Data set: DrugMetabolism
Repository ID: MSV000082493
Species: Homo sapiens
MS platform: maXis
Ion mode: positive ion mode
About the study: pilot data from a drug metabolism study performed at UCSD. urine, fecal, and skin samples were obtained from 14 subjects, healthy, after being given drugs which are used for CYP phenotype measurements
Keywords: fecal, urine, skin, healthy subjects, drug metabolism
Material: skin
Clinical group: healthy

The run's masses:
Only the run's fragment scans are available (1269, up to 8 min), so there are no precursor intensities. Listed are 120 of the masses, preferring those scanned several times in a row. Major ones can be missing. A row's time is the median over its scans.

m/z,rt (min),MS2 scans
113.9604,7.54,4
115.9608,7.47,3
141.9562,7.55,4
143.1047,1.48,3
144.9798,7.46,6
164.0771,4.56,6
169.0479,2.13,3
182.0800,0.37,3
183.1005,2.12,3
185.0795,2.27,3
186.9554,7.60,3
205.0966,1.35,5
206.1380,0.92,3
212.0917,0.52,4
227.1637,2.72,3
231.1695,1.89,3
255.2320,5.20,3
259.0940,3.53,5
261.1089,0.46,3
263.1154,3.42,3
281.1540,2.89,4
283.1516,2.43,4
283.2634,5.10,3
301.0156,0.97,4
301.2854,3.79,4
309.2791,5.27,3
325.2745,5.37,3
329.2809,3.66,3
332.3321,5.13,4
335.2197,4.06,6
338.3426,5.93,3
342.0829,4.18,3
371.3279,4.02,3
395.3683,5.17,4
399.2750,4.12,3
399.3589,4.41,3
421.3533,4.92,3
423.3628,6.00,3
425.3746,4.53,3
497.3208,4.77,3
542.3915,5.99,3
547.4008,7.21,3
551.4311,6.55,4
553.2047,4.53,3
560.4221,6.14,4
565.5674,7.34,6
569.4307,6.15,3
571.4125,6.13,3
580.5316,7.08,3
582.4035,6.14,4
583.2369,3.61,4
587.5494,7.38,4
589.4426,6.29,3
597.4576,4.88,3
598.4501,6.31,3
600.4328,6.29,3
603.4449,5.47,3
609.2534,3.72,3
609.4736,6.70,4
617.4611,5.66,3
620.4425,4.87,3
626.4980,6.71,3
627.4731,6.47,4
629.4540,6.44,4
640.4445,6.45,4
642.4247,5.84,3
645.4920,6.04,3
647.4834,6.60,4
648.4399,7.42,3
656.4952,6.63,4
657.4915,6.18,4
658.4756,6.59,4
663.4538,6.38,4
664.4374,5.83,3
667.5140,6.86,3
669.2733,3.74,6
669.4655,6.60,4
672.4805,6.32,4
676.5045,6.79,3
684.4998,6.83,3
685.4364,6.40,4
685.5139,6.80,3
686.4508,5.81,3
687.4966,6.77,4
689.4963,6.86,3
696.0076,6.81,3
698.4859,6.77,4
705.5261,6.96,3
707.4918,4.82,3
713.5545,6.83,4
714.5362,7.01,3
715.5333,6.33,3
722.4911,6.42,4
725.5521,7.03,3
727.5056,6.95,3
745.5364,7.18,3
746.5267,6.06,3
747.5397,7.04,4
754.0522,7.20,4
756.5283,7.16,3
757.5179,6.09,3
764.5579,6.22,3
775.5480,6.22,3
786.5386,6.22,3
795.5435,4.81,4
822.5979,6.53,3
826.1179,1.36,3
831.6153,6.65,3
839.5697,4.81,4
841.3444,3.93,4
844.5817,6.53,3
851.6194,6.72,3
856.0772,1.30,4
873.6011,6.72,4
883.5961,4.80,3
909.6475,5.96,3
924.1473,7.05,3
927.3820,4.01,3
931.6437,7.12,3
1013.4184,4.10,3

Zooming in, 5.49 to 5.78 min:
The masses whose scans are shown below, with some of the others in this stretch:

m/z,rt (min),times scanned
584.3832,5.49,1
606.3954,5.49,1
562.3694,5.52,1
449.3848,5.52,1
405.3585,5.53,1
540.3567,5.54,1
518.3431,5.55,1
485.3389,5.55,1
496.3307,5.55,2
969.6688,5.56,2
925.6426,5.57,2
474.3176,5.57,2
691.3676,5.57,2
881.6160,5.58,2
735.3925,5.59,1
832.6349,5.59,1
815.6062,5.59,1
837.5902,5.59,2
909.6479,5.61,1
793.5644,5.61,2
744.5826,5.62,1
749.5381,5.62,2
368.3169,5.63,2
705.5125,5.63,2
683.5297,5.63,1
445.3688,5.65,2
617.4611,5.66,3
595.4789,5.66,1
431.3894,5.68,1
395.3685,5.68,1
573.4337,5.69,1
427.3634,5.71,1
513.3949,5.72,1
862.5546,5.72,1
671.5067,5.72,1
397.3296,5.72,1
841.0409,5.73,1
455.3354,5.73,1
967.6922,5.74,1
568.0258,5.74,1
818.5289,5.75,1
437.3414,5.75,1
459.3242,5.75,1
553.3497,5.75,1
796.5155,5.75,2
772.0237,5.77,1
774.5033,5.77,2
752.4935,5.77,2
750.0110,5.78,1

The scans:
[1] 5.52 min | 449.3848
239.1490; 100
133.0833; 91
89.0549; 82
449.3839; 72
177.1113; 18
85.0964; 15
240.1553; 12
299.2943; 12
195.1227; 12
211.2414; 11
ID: Best ion formula, uncertain: C25H53O6+. This scan alone may not settle the call.

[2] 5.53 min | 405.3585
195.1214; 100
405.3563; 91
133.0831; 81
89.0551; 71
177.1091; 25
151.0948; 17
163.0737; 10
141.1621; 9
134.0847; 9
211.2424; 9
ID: The ion is C23H49O5+. This scan alone may not settle the call.

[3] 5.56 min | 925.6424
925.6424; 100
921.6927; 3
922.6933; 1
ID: Best ion formula, uncertain: C46H94NaO16+. This ion alone may not settle the call.

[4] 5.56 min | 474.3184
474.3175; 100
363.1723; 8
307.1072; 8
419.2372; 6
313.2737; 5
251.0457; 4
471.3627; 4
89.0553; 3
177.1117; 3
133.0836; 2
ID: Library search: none. No formula scored well.

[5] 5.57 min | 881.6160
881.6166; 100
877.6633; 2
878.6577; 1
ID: The ion is C44H90NaO15+. This ion alone may not settle the call.

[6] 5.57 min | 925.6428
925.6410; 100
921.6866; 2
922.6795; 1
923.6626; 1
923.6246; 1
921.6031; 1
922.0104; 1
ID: Best ion formula, uncertain: C46H94NaO16+. This ion alone may not settle the call.

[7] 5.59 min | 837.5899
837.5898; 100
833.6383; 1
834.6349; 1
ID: Best ion formula, uncertain: C42H86NaO14+. This ion alone may not settle the call.

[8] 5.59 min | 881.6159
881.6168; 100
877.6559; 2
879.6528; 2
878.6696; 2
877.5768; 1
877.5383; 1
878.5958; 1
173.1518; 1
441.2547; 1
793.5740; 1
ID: Best ion formula, uncertain: C44H90NaO15+. This ion alone may not settle the call.

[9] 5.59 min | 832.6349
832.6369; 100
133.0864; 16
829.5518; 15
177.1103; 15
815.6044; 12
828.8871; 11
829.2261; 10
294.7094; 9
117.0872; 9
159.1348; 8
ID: Best ion formula, uncertain: C42H90NO14+. This ion alone may not settle the call.

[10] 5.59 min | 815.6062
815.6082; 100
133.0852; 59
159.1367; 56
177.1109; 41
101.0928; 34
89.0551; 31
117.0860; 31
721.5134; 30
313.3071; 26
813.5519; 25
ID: Best ion formula, uncertain: C42H87O14+. This scan alone may not settle the call.

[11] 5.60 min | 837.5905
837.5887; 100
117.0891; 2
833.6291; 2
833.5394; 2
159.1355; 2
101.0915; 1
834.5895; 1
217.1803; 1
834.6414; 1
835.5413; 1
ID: Best ion formula, uncertain: C42H86NaO14+. This ion alone may not settle the call.

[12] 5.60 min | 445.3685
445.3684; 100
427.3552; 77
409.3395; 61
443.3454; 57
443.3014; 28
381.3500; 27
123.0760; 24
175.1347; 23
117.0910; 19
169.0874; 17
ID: Best ion formula, uncertain: C29H49O3+.

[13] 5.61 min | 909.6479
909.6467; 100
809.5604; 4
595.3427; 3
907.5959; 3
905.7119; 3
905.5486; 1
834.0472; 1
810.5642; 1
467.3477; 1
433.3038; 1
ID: Best ion formula, uncertain: C46H94NaO15+. This ion alone may not settle the call.

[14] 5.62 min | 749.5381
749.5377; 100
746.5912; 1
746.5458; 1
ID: The ion is C38H78NaO12+. This ion alone may not settle the call.

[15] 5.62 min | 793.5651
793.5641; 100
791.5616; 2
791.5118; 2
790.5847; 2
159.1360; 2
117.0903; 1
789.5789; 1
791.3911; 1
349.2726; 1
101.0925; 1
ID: Best ion formula, uncertain: C40H82NaO13+. This ion alone may not settle the call.

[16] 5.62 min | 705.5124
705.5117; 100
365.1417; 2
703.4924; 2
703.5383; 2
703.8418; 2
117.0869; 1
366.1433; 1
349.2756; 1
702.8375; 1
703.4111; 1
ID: Best ion formula, uncertain: C36H74NaO11+. This ion alone may not settle the call.

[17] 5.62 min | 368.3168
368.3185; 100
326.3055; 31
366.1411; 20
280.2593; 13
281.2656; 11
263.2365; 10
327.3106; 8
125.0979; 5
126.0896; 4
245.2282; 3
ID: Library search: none. No formula scored well. Losses from the precursor: C2H2O to 326.3055.

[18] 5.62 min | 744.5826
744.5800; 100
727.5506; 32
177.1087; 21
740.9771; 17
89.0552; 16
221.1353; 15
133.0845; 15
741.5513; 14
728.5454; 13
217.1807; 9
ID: Best ion formula, uncertain: C38H82NO12+.

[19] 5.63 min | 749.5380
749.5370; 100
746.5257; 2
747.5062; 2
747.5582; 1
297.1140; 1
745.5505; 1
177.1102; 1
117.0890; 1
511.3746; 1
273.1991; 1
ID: Best ion formula, uncertain: C38H78NaO12+. This ion alone may not settle the call.

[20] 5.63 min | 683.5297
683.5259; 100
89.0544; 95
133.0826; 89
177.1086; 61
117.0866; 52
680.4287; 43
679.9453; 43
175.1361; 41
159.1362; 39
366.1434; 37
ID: Likely formula C36H74O11 ([M+H]+, ion C36H75O11+). Some main peaks are unassigned, so the spectrum may be mixed.

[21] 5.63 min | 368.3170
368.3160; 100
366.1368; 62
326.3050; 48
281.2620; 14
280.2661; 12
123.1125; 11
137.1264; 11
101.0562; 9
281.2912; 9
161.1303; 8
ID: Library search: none. No formula scored well. Losses from the precursor: C2H2O to 326.3050.

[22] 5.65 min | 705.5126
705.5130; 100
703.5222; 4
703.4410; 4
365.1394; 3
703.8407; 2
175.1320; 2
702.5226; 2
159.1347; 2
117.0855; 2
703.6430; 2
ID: Appears at about the same time as scan 20, and together they fit one molecule, C36H74O11, as [M+H]+ there and [M+Na]+ here. So this ion is probably C36H74NaO11+.

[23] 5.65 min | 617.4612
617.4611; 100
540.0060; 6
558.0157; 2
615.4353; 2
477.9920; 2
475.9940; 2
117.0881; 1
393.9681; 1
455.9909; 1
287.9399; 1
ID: Best ion formula, uncertain: C32H66NaO9+. This ion alone may not settle the call.

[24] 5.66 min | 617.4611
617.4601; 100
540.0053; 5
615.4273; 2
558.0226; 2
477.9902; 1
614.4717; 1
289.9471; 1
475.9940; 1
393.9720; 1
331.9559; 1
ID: Best ion formula, uncertain: C32H66NaO9+. This ion alone may not settle the call.

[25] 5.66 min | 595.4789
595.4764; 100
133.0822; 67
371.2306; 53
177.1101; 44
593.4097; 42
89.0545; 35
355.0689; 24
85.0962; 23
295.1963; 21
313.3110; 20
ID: Best ion formula, uncertain: C32H67O9+. Some main peaks are unassigned, so the spectrum may be mixed.

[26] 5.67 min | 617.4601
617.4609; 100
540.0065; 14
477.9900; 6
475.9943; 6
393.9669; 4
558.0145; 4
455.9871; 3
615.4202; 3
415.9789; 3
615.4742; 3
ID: Best ion formula, uncertain: C32H66NaO9+. This ion alone may not settle the call.

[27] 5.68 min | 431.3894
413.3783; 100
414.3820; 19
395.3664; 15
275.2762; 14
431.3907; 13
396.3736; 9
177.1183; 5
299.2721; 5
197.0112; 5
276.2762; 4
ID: Best ion formula, uncertain: C29H51O2+.
Peak assignments:
m/z 431.3907 C29H51O2+ precursor
m/z 413.3783 C29H49O+ loss of H2O
m/z 395.3664 C29H47+ loss of 2 H2O
m/z 299.2721 C22H35+ loss of C7H16O2

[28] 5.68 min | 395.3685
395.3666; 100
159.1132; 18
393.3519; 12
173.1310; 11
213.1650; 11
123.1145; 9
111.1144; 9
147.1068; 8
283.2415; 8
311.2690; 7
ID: Best ion formula, uncertain: C29H47+. This scan alone may not settle the call.

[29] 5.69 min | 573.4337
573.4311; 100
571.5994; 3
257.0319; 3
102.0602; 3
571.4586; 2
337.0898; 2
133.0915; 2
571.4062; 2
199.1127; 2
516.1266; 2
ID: The ion is C30H62NaO8+. This ion alone may not settle the call.

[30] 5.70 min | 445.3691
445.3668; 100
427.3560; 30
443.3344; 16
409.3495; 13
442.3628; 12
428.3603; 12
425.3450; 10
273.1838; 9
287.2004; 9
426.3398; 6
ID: Best ion formula, uncertain: C29H49O3+.

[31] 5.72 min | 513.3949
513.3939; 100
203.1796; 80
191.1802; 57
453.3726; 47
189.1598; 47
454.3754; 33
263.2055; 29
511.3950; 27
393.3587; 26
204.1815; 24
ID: Best ion formula, uncertain: C33H53O4+. This scan alone may not settle the call.
Peak assignments:
m/z 513.3939 C33H53O4+ precursor
m/z 453.3726 C31H49O2+ loss of C2H4O2
m/z 203.1796 C15H23+
m/z 191.1802 C14H23+

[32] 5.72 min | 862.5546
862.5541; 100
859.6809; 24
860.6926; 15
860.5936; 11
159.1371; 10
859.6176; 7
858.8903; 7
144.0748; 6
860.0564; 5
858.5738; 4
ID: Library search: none. No formula scored well. Low-mass fragments fit 144.0748 C5H10N3O2+.

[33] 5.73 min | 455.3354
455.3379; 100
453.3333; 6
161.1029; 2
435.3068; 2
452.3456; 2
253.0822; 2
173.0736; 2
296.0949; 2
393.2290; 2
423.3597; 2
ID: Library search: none. No formula scored well.

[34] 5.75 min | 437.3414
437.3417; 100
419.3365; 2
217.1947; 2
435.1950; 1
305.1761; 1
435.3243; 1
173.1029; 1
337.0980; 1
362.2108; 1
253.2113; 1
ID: Best ion formula, uncertain: C30H45O2+. This scan alone may not settle the call.

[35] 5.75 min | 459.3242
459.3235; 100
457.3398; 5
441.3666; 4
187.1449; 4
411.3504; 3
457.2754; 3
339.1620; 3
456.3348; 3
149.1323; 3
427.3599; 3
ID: Best ion formula, uncertain: C30H44NaO2+. This ion alone may not settle the call.

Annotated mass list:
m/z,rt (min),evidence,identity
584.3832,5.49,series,"probably a PEG-type polymer or detergent, in a series with steps of C2H4O"
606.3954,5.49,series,"probably a PEG-type polymer or detergent, in a series with steps of C2H4O"
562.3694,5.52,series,"probably a PEG-type polymer or detergent, in a series with steps of C2H4O"
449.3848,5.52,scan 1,tentatively C25H53O6+
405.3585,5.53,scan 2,probably C23H49O5+
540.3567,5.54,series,"probably a PEG-type polymer or detergent, in a series with steps of C2H4O"
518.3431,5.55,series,"probably a PEG-type polymer or detergent, in a series with steps of C2H4O"
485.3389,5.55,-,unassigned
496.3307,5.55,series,"probably a PEG-type polymer or detergent, in a series with steps of C2H4O"
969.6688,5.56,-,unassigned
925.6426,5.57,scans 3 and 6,tentatively C46H94NaO16+
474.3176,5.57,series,"probably a PEG-type polymer or detergent, in a series with steps of C2H4O"
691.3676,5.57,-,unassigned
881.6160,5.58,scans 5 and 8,probably C44H90NaO15+
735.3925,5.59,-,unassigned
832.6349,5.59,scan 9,tentatively C42H90NO14+
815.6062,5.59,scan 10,tentatively C42H87O14+
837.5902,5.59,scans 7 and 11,tentatively C42H86NaO14+
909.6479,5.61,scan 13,tentatively C46H94NaO15+
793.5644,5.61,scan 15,tentatively C40H82NaO13+
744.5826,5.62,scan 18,tentatively C38H82NO12+
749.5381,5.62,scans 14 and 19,probably C38H78NaO12+
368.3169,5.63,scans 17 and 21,unassigned
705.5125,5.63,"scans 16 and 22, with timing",probably [M+Na]+ of the molecule that gives 683.5297 (C36H74O11)
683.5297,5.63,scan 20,probably C36H74O11 [M+H]+ (the spectrum may be mixed)
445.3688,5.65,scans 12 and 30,tentatively C29H49O3+
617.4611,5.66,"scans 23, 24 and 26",tentatively C32H66NaO9+
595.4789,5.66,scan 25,tentatively C32H67O9+ (the spectrum may be mixed)
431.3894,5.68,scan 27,tentatively C29H51O2+
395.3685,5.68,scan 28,tentatively C29H47+
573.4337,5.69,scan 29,probably C30H62NaO8+
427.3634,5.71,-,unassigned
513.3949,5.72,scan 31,tentatively C33H53O4+
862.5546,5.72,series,"probably a PEG-type polymer or detergent, in a series with steps of C2H4O"
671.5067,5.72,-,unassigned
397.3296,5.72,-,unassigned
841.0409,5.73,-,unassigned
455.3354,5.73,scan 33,unassigned
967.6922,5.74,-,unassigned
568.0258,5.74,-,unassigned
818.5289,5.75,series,"probably a PEG-type polymer or detergent, in a series with steps of C2H4O"
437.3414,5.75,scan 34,tentatively C30H45O2+
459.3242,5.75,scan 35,tentatively C30H44NaO2+
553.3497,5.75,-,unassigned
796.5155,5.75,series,"probably a PEG-type polymer or detergent, in a series with steps of C2H4O"
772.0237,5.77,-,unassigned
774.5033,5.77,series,"probably a PEG-type polymer or detergent, in a series with steps of C2H4O"
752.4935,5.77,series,"probably a PEG-type polymer or detergent, in a series with steps of C2H4O"
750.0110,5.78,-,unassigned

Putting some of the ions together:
- At 5.63 min, 2 masses probably come from one molecule, C36H74O11: 683.5297 [M+H]+ and 705.5125 [M+Na]+.